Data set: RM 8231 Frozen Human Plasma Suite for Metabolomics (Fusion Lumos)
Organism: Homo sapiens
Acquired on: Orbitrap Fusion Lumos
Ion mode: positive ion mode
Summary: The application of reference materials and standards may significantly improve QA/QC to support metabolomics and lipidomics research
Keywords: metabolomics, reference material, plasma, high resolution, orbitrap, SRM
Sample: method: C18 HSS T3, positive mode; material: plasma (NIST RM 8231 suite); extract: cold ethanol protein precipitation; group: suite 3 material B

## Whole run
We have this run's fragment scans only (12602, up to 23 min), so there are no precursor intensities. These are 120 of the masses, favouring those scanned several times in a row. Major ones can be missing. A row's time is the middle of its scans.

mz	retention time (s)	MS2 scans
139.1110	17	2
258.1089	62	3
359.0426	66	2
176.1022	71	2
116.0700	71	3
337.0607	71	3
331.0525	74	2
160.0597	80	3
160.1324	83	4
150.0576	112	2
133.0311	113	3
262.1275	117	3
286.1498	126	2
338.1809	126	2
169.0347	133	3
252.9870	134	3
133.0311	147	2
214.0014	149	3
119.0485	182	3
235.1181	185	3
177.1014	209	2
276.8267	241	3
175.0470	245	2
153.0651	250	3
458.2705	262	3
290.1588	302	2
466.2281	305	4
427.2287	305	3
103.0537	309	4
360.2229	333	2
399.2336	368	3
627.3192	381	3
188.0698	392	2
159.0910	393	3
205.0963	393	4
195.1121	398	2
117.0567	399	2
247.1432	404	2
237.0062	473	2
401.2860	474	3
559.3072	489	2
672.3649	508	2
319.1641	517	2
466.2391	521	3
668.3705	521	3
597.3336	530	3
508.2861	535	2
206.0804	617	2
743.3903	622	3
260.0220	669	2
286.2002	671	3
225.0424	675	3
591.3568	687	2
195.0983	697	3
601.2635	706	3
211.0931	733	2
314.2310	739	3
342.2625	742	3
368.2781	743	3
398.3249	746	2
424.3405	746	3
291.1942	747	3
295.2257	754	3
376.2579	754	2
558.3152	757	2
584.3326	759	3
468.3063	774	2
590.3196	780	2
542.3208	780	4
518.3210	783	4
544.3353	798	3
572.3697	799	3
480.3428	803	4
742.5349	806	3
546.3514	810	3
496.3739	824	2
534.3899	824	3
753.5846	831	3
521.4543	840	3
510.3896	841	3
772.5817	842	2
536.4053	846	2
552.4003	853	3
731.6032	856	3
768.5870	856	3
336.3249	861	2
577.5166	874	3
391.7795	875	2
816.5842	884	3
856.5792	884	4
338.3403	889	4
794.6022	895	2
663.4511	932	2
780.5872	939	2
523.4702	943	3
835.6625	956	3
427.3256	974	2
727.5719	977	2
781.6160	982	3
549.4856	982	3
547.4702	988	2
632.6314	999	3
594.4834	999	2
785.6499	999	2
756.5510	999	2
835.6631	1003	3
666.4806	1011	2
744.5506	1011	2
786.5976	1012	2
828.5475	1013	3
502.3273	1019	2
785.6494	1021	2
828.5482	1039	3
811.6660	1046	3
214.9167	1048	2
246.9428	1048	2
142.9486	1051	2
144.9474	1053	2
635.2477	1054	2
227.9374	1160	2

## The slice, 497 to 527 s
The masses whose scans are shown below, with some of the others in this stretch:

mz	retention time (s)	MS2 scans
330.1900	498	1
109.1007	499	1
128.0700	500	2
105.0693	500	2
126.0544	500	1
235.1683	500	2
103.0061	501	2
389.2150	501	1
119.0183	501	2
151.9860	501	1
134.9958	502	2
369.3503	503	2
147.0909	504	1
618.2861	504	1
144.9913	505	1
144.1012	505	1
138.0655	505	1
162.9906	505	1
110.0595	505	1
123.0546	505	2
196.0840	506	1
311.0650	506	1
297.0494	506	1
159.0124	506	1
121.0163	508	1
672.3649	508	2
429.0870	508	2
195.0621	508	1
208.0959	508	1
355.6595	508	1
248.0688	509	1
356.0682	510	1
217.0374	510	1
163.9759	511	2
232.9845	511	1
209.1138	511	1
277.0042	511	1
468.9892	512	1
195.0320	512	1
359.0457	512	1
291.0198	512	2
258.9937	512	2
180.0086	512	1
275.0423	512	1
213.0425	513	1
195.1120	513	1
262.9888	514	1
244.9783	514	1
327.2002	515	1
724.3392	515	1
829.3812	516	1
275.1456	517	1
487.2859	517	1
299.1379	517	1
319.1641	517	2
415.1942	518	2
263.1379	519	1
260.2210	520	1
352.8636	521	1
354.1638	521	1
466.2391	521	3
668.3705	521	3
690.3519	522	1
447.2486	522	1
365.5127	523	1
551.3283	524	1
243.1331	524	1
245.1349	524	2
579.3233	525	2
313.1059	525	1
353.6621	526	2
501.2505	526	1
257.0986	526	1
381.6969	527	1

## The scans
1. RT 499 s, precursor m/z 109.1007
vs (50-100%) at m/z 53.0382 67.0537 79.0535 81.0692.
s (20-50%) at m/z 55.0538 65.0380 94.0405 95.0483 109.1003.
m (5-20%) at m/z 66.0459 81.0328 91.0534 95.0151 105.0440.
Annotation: Ion formula C8H13+; adduct and structure open. Confidence 0.99.
Peaks: 109.1003 C8H13+ (precursor) | 81.0692 C6H9+ (C2H4 lost) | 79.0535 C6H7+ (C2H6 lost) | 67.0537 C5H7+ (C3H6 lost) | 65.0380 C5H5+ (C3H8 lost) | 55.0538 C4H7+ (C4H6 lost) | 53.0382 C4H5+ (C4H8 lost)

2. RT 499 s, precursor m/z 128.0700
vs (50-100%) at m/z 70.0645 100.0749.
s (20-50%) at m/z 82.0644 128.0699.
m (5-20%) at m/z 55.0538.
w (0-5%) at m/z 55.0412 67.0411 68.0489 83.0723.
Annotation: Ion formula C6H10NO2+; adduct and structure open. Confidence 0.99.
Peaks: 128.0699 C6H10NO2+ (precursor) | 100.0749 C5H10NO+ (CO lost) | 82.0644 C5H8N+ (CH2O2 lost) | 70.0645 C4H8N+ (C2H2O2 lost) | 55.0538 C4H7+ (C2H3NO2 lost)

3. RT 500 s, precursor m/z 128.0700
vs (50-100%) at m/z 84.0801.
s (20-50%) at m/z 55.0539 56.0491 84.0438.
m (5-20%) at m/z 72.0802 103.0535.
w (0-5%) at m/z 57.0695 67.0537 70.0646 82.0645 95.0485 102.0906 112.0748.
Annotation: Ion formula C6H10NO2+; adduct and structure open. Confidence 0.99.
Peaks: 84.0801 C5H10N+ (CO2 lost) | 84.0438 C4H6NO+ (C2H4O lost) | 82.0645 C5H8N+ (CH2O2 lost) | 72.0802 C4H10N+ (C2O2 lost) | 56.0491 C3H6N+ (C3H4O2 lost) | 55.0539 C4H7+ (C2H3NO2 lost)

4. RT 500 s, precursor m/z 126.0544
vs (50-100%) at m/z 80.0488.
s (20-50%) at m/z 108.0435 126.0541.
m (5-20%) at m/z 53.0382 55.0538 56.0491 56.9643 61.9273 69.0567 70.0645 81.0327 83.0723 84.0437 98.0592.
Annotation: Ion C6H8NO2+, likely [M+H]+ of C6H7NO2; structure open. Confidence 0.77.
Possible structures for C6H7NO2 [M+H]+ (probability): 4-Aminocatechol, Nc1ccc(O)c(O)c1 0.12 | 4-iminocyclohexa-1,5-diene-1,3-diol, N=C1C=CC(O)=CC1O 0.04 | 3-aminobenzene-1,2-diol, Nc1cccc(O)c1O 0.03 | not listed 0.81
Peaks: 126.0541 C6H8NO2+ (precursor) | 108.0435 C6H6NO+ (H2O lost) | 98.0592 C5H8NO+ (CO lost) | 84.0437 C4H6NO+ (C2H2O lost) | 81.0327 C5H5O+ (CH3NO lost) | 80.0488 C5H6N+ (CH2O2 lost) | 70.0645 C4H8N+ (C2O2 lost) | 56.0491 C3H6N+ (C3H2O2 lost) | 55.0538 C4H7+ (C2HNO2 lost) | 53.0382 C4H5+ (C2H3NO2 lost)

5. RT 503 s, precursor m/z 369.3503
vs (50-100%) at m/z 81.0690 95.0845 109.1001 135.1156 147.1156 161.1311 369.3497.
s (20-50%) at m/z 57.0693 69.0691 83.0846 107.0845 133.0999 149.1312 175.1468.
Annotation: Ion formula C27H45+; adduct and structure open. Confidence 1.00. Likely class: Steroids and steroid derivatives.
Peaks: 369.3497 C27H45+ (precursor) | 175.1468 C13H19+ | 161.1311 C12H17+ | 149.1312 C11H17+ | 147.1156 C11H15+ | 135.1156 C10H15+ | 133.0999 C10H13+ | 109.1001 C8H13+ | 107.0845 C8H11+ | 95.0845 C7H11+ | 83.0846 C6H11+ | 81.0690 C6H9+ | 69.0691 C5H9+ | 57.0693 C4H9+

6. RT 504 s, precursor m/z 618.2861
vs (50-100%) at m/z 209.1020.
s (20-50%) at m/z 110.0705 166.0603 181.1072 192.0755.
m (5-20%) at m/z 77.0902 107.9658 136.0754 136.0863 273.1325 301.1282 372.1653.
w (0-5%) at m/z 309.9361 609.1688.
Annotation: Ion C28H40N7O9+, likely [M+H]+ of C28H39N7O9; structure open. Confidence 0.99. Likely class: Polypeptides.
Peaks: 372.1653 C20H24N2O5+• | 273.1325 C14H17N4O2+ | 209.1020 C9H13N4O2+ | 192.0755 C9H10N3O2+ | 181.1072 C8H13N4O+ | 166.0603 C7H8N3O2+ | 136.0863 C7H10N3+ | 136.0754 C8H10NO+ | 110.0705 C5H8N3+

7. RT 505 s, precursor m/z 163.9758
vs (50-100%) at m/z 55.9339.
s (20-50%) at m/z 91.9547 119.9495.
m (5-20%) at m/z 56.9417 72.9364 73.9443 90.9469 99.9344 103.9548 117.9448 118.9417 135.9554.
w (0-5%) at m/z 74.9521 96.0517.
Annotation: Reads as inorganic or metal-containing ion. Confidence 0.80.

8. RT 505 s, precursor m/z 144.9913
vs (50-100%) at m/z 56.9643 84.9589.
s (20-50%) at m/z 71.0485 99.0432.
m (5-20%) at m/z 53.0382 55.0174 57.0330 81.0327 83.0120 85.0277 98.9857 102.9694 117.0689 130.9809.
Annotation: Fragments with one fitting formula: 83.0120 C4H3O2+. No confident formula. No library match.

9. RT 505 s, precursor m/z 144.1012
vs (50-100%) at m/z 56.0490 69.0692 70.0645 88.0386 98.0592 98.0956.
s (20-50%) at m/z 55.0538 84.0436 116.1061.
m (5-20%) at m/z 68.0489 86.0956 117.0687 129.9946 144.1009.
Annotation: Ion formula C7H14NO2+; adduct and structure open. Confidence 0.99.
Peaks: 144.1009 C7H14NO2+ (precursor) | 116.1061 C6H14NO+ (CO lost) | 98.0956 C6H12N+ (CH2O2 lost) | 98.0592 C5H8NO+ (C2H6O lost) | 88.0386 C3H6NO2+ (C4H8 lost) | 86.0956 C5H12N+ (C2H2O2 lost) | 84.0436 C4H6NO+ (C3H8O lost) | 70.0645 C4H8N+ (C3H6O2 lost) | 69.0692 C5H9+ (C2H5NO2 lost) | 68.0489 C4H6N+ (C3H8O2 lost) | 56.0490 C3H6N+ (C4H8O2 lost) | 55.0538 C4H7+ (C3H7NO2 lost)

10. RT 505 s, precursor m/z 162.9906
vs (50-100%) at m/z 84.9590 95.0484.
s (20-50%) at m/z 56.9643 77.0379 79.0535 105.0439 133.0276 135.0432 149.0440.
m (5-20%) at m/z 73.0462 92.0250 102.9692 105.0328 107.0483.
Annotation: Probably not a sample metabolite as such: calcium adduct ion, CaC3H7O5+. Confidence 0.51.

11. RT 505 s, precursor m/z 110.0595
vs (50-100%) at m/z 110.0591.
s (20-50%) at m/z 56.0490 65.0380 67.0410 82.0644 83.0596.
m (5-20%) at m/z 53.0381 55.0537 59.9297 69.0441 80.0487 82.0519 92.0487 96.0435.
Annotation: Ion formula C6H8NO+; adduct and structure open. Confidence 1.00.
Peaks: 110.0591 C6H8NO+ (precursor) | 96.0435 C5H6NO+ (CH2 lost) | 92.0487 C6H6N+ (H2O lost) | 82.0644 C5H8N+ (CO lost) | 80.0487 C5H6N+ (CH2O lost) | 65.0380 C5H5+ (CH3NO lost) | 56.0490 C3H6N+ (C3H2O lost) | 55.0537 C4H7+ (C2HNO lost) | 53.0381 C4H5+ (C2H3NO lost)

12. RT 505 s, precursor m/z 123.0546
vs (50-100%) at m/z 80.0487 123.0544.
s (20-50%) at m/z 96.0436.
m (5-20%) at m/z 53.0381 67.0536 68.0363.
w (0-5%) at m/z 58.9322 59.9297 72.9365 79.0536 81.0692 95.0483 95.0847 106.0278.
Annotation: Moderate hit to Nicotinamide, NC(=O)c1cccnc1; C6H6N2O as [M+H]+. The formula is firmer than the structure. The isomer Isonicotinamide (NC(=O)c1ccncc1) fits about as well. Class: Pyridines and derivatives.
Peaks: 123.0544 C6H7N2O+ (precursor) | 106.0278 C6H4NO+ (NH3 lost) | 96.0436 C5H6NO+ (HCN lost) | 80.0487 C5H6N+ (HNCO lost) | 53.0381 C4H5+ (C2H2N2O lost)

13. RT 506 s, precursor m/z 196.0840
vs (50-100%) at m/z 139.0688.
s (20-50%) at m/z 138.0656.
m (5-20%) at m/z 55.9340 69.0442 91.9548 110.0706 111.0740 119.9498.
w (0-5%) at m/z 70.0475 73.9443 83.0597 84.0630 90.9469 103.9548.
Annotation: Fragments with one fitting formula: 138.0656 C6H8N3O+, 110.0706 C5H8N3+, 69.0442 C3H5N2+. No confident formula. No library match.

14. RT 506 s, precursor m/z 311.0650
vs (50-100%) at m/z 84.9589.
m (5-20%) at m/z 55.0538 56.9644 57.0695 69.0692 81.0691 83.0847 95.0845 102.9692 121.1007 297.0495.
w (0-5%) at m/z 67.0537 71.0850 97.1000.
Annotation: Reads as inorganic or metal-containing ion. This scan alone may not settle the call. Confidence 0.78.

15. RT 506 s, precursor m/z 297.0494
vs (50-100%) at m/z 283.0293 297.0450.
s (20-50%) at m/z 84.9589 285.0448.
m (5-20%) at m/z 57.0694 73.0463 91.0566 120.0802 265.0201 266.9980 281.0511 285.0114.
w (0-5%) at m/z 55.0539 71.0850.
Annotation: Reads as inorganic or metal-containing ion. This scan alone may not settle the call. Confidence 0.78.

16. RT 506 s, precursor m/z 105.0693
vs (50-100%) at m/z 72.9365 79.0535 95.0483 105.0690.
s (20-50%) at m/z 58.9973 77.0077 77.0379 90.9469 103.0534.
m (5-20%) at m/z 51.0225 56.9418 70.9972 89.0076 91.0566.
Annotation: Best ion formula, uncertain: C8H9+. Possibly formed in the source. Much of the strong signal is not assigned to this ion.

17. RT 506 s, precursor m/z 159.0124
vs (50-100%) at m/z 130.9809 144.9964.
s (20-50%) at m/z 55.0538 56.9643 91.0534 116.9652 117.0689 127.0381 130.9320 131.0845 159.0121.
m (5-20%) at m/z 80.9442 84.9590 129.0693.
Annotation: Losses from the precursor: C2H4 to 130.9809, C3H6 to 116.9652. Fragments with one fitting formula: 55.0538 C4H7+. No confident formula. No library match.

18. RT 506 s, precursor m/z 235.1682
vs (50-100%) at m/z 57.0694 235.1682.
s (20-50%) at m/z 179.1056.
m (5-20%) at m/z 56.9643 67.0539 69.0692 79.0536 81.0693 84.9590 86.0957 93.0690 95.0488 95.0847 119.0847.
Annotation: Tentatively 3,5-Ditert-butyl-4-hydroxybenzaldehyde, CC(C)(C)c1cc(C=O)cc(C(C)(C)C)c1O or a related isomer (C15H22O2, [M+H]+). Confidence 0.54.
Possible structures for C15H22O2 [M+H]+ (probability): 3,5-Ditert-butyl-4-hydroxybenzaldehyde, CC(C)(C)c1cc(C=O)cc(C(C)(C)C)c1O 0.36 | 3,5-Di-tert-butylsalicylaldehyde, CC(C)(C)c1cc(C=O)c(O)c(C(C)(C)C)c1 0.12 | not listed 0.52
Peaks: 235.1682 C15H23O2+ (precursor) | 179.1056 C11H15O2+ (C4H8 lost) | 119.0847 C9H11+ | 95.0847 C7H11+ | 95.0488 C6H7O+ | 93.0690 C7H9+ | 81.0693 C6H9+ | 79.0536 C6H7+ | 69.0692 C5H9+ | 67.0539 C5H7+ | 57.0694 C4H9+

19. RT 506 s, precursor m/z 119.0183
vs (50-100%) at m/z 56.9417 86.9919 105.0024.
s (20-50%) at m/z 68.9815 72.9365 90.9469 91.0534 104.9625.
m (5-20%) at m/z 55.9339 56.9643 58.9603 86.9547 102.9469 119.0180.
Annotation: Reads as inorganic or metal-containing ion. Confidence 0.80.

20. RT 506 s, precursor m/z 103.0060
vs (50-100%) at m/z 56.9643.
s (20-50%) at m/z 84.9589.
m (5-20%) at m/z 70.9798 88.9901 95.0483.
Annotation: Reads as inorganic or metal-containing ion. Confidence 0.80.

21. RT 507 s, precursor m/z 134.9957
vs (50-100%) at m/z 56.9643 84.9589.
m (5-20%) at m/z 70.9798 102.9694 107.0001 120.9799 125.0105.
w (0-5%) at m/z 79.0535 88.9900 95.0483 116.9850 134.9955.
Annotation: Probably not a sample metabolite as such: calcium adduct ion, CaC2H7O4+. Confidence 0.78.

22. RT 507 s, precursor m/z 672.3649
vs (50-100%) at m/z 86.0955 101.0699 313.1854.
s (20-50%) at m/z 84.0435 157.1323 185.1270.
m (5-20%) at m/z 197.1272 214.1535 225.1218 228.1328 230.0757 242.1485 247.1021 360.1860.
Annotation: Ion C28H50N9O10+, likely [M+H]+ of C28H49N9O10; structure open. Confidence 0.99. Likely class: Carboxylic acids and derivatives.
Peaks: 247.1021 C8H15N4O5+ | 242.1485 C11H20N3O3+ | 230.0757 C8H12N3O5+ | 228.1328 C10H18N3O3+ | 225.1218 C11H17N2O3+ | 214.1535 C10H20N3O2+ | 197.1272 C10H17N2O2+ | 185.1270 C9H17N2O2+ | 157.1323 C8H17N2O+ | 101.0699 C4H9N2O+ | 86.0955 C5H12N+ | 84.0435 C4H6NO+

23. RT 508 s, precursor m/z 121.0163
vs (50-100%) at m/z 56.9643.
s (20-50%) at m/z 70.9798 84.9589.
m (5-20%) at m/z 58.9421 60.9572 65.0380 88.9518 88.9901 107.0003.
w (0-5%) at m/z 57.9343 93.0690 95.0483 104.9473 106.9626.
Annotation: Probably not a sample metabolite as such: calcium adduct ion, CaC2H9O3+. Confidence 0.84.

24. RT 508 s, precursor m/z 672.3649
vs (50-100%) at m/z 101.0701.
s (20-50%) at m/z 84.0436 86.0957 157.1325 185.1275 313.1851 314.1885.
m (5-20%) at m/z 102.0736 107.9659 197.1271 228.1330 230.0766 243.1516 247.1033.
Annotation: Ion C28H50N9O10+, likely [M+H]+ of C28H49N9O10; structure open. Confidence 0.95. Likely class: Carboxylic acids and derivatives.
Peaks: 247.1033 C9H11N8O+ | 230.0766 C9H8N7O+ | 228.1330 C10H18N3O3+ | 197.1271 C10H17N2O2+ | 185.1275 C9H17N2O2+ | 157.1325 C8H17N2O+ | 101.0701 C4H9N2O+ | 86.0957 C5H12N+ | 84.0436 C4H6NO+

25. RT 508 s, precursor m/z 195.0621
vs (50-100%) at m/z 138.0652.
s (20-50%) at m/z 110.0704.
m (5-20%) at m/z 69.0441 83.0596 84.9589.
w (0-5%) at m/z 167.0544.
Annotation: Best ion formula, uncertain: C8H12NaO4+. Another ion of the same compound would help confirm this.

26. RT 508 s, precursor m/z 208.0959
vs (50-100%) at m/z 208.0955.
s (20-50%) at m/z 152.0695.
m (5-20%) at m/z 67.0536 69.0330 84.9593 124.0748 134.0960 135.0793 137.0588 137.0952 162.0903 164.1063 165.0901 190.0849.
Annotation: Ion formula C11H14NO3+; adduct and structure open. Confidence 0.99.
Peaks: 208.0955 C11H14NO3+ (precursor) | 190.0849 C11H12NO2+ (H2O lost) | 165.0901 C10H13O2+ (HNCO lost) | 164.1063 C10H14NO+ (CO2 lost) | 162.0903 C10H12NO+ (CH2O2 lost) | 152.0695 C8H10NO2+ (C3H4O lost) | 137.0952 C9H13O+ (C2HNO2 lost) | 137.0588 C8H9O2+ (C3H5NO lost) | 135.0793 C9H11O+ (C2H3NO2 lost) | 134.0960 C9H12N+ (C2H2O3 lost) | 124.0748 C7H10NO+ (C4H4O2 lost) | 69.0330 C4H5O+ | 67.0536 C5H7+

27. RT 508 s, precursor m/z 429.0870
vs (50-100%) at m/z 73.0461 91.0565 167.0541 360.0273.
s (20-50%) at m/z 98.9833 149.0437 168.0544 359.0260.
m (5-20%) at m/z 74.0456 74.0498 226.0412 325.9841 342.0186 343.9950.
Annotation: Reads as siloxane background ion. This scan alone may not settle the call. Confidence 0.93.

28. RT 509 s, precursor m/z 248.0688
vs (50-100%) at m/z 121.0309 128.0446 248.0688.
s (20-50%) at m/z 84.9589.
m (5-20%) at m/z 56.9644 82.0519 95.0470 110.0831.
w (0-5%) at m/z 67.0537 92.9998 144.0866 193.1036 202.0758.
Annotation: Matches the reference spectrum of tinidazole. Formula C8H13N3O4S, ion [M+H]+, structure [N+](=O)([O-])c1cnc(C)n1CCS(=O)(=O)CC. Class: Organoheterocyclic compounds > Azoles.
Peaks: 248.0688 C8H14N3O4S+ (precursor) | 128.0446 C4H6N3O2+ from *n1c([N+](=O)[O-])cnc1C | 121.0309 C4H9O2S+ from *CCS(=O)(=O)CC | 92.9998 C2H5O2S+

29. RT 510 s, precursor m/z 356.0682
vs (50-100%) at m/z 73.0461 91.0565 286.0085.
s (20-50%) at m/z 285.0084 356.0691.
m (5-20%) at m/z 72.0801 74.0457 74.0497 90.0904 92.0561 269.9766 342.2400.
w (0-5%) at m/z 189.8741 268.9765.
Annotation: Fragments with one fitting formula: 90.0904 C4H12NO+, 72.0801 C4H10N+. No confident formula. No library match.

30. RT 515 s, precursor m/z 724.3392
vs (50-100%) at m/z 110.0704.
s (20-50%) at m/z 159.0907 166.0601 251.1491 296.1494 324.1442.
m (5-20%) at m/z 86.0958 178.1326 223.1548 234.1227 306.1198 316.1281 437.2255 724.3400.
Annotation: Ion C34H46N9O9+, likely [M+H]+ of C34H45N9O9; structure open. Confidence 0.93.
Peaks: 724.3400 C34H46N9O9+ (precursor) | 324.1442 C19H20N2O3+• | 316.1281 C17H14N7+ | 251.1491 C12H19N4O2+ | 234.1227 C12H16N3O2+ | 178.1326 C10H16N3+ | 166.0601 C7H8N3O2+ | 159.0907 C10H11N2+ | 110.0704 C5H8N3+ | 86.0958 C5H12N+

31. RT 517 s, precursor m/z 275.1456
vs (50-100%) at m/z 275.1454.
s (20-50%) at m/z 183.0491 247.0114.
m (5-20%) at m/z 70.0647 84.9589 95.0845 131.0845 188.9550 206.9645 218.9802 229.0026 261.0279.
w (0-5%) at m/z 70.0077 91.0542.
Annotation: Fragments with one fitting formula: 131.0845 C10H11+, 95.0845 C7H11+, 70.0647 C4H8N+. No confident formula. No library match.

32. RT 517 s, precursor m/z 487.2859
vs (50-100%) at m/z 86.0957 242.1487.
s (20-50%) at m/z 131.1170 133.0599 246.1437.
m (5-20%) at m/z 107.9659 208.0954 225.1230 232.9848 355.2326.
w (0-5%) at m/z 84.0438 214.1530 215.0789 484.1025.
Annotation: Ion C21H39N6O7+, likely [M+H]+ of C21H38N6O7; structure open. Confidence 0.99.
Peaks: 246.1437 C10H20N3O4+ | 242.1487 C11H20N3O3+ | 208.0954 C11H14NO3+ | 133.0599 C4H9N2O3+ | 131.1170 C6H15N2O+ | 86.0957 C5H12N+ | 84.0438 C4H6NO+

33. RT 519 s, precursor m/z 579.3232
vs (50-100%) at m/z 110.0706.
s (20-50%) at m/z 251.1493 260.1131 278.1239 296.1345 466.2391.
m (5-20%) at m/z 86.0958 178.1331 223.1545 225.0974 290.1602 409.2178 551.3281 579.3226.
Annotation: Ion C26H43N8O7+, likely [M+H]+ of C26H42N8O7; structure open. Confidence 0.94. Likely class: Carboxylic acids and derivatives.
Peaks: 579.3226 C26H43N8O7+ (precursor) | 296.1345 C14H20N2O5+• | 290.1602 C16H22N2O3+• | 278.1239 C14H18N2O4+• | 260.1131 C12H14N5O2+ | 251.1493 C14H21NO3+• | 225.0974 C9H13N4O3+ | 223.1545 C11H19N4O+ | 178.1331 C10H16N3+ | 110.0706 C5H8N3+ | 86.0958 C5H12N+

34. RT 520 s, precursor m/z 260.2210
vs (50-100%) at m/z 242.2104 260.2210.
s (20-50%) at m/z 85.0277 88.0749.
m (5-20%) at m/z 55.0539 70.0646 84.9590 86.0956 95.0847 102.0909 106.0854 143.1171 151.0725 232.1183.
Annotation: Ion formula C14H30NO3+; adduct and structure open. Confidence 1.00.
Peaks: 260.2210 C14H30NO3+ (precursor) | 242.2104 C14H28NO2+ (H2O lost) | 95.0847 C7H11+ | 85.0277 C4H5O2+ | 55.0539 C4H7+

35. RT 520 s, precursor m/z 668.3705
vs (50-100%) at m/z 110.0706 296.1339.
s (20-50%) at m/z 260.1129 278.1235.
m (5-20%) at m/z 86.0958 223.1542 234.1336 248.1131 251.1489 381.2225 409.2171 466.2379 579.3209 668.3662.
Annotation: Ion C29H50N9O9+, likely [M+H]+ of C29H49N9O9; structure open. Confidence 0.96. Likely class: Polypeptides.
Peaks: 668.3662 C29H50N9O9+ (precursor) | 579.3209 C26H43N8O7+ (C3H7NO2 lost) | 466.2379 C20H32N7O6+ | 409.2171 C18H29N6O5+ | 381.2225 C17H29N6O4+ | 278.1235 C12H16N5O3+ | 260.1129 C12H14N5O2+ | 251.1489 C12H19N4O2+ | 248.1131 C11H14N5O2+ | 234.1336 C11H16N5O+ | 223.1542 C11H19N4O+ | 110.0706 C5H8N3+ | 86.0958 C5H12N+

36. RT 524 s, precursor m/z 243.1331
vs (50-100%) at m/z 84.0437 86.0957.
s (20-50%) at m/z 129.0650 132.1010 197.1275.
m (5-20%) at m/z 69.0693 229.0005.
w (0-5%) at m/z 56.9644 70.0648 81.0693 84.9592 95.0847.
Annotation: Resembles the [M+H]+ spectrum of Pyroglutamylvaline (CC(C)C(NC(=O)C1CCC(=O)N1)C(=O)O, m/z 229.1183); the precursor differs by +CH2. Formula C11H18N2O4, [M+H]+. The formula is firmer than the structure.
Peaks: 197.1275 C10H17N2O2+ (CH2O2 lost) | 132.1010 C6H14NO2+ | 129.0650 C5H9N2O2+ | 86.0957 C5H12N+ | 84.0437 C4H6NO+ | 70.0648 C4H8N+ | 69.0693 C5H9+

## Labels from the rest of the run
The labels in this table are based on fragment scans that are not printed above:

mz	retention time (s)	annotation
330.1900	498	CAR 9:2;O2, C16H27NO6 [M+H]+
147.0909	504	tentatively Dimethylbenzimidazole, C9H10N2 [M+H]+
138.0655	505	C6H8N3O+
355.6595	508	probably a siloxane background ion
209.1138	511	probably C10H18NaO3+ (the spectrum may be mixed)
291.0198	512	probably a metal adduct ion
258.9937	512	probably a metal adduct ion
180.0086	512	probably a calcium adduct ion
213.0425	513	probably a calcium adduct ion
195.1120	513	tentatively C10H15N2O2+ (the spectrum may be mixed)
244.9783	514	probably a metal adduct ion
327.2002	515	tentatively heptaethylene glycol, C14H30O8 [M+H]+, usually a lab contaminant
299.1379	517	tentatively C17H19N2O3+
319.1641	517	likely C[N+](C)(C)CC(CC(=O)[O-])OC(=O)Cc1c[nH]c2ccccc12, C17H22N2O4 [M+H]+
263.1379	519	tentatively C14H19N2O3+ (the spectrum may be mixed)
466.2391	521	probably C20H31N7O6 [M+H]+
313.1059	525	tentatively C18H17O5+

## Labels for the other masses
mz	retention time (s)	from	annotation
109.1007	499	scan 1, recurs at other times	C8H13+ (perhaps background, or a peak's tail)
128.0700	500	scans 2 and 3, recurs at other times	C6H10NO2+ (perhaps background, or a peak's tail)
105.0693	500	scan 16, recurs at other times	tentatively C8H9+ (the spectrum may be mixed) (perhaps background, or a peak's tail)
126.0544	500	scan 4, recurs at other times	probably C6H7NO2 [M+H]+ (perhaps background, or a peak's tail)
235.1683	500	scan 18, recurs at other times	tentatively 3,5-Ditert-butyl-4-hydroxybenzaldehyde or an isomer, C15H22O2 [M+H]+, usually a lab contaminant (perhaps background, or a peak's tail)
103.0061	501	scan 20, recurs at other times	probably an inorganic or metal-containing ion (perhaps background, or a peak's tail)
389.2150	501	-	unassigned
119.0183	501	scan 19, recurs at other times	probably an inorganic or metal-containing ion (perhaps background, or a peak's tail)
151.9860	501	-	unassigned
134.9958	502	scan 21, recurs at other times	probably a calcium adduct ion (perhaps background, or a peak's tail)
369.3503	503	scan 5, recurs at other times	C27H45+ (perhaps background, or a peak's tail)
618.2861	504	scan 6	probably C28H39N7O9 [M+H]+
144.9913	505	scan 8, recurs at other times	unassigned (perhaps background, or a peak's tail)
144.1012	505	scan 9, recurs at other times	C7H14NO2+ (perhaps background, or a peak's tail)
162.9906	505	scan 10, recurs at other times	probably a calcium adduct ion (perhaps background, or a peak's tail)
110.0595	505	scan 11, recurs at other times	C6H8NO+ (perhaps background, or a peak's tail)
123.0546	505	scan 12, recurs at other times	tentatively Nicotinamide or an isomer, C6H6N2O [M+H]+ (perhaps background, or a peak's tail)
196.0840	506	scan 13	unassigned
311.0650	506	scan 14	probably an inorganic or metal-containing ion
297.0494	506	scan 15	probably an inorganic or metal-containing ion
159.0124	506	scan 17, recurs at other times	unassigned (perhaps background, or a peak's tail)
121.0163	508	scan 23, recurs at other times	probably a calcium adduct ion (perhaps background, or a peak's tail)
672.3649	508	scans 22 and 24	probably C28H49N9O10 [M+H]+
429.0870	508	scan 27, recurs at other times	probably a siloxane background ion (perhaps background, or a peak's tail)
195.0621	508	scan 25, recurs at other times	tentatively C8H12NaO4+ (perhaps background, or a peak's tail)
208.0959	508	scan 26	C11H14NO3+
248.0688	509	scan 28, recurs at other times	putatively tinidazole, C8H13N3O4S [M+H]+ (perhaps background, or a peak's tail)
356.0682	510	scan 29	unassigned
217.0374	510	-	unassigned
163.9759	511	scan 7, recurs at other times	probably an inorganic or metal-containing ion (perhaps background, or a peak's tail)
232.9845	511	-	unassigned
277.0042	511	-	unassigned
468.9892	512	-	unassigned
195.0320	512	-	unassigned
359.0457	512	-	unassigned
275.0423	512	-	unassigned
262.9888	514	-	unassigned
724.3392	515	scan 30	probably C34H45N9O9 [M+H]+
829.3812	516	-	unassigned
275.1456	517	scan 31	unassigned
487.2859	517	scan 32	probably C21H38N6O7 [M+H]+
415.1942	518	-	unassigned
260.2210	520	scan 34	C14H30NO3+
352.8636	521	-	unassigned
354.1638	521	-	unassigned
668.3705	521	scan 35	probably C29H49N9O9 [M+H]+
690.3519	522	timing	probably [M+Na]+ of the molecule that gives 668.3705 (C29H49N9O9)
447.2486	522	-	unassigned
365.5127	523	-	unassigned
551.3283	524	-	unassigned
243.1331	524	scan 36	probably C11H18N2O4 [M+H]+
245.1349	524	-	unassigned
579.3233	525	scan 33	probably C26H42N8O7 [M+H]+
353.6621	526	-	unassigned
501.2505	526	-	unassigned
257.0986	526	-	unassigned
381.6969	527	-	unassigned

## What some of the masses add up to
- At 521 s, 2 masses probably come from one molecule, C29H49N9O9: 668.3705 [M+H]+ and 690.3519 [M+Na]+.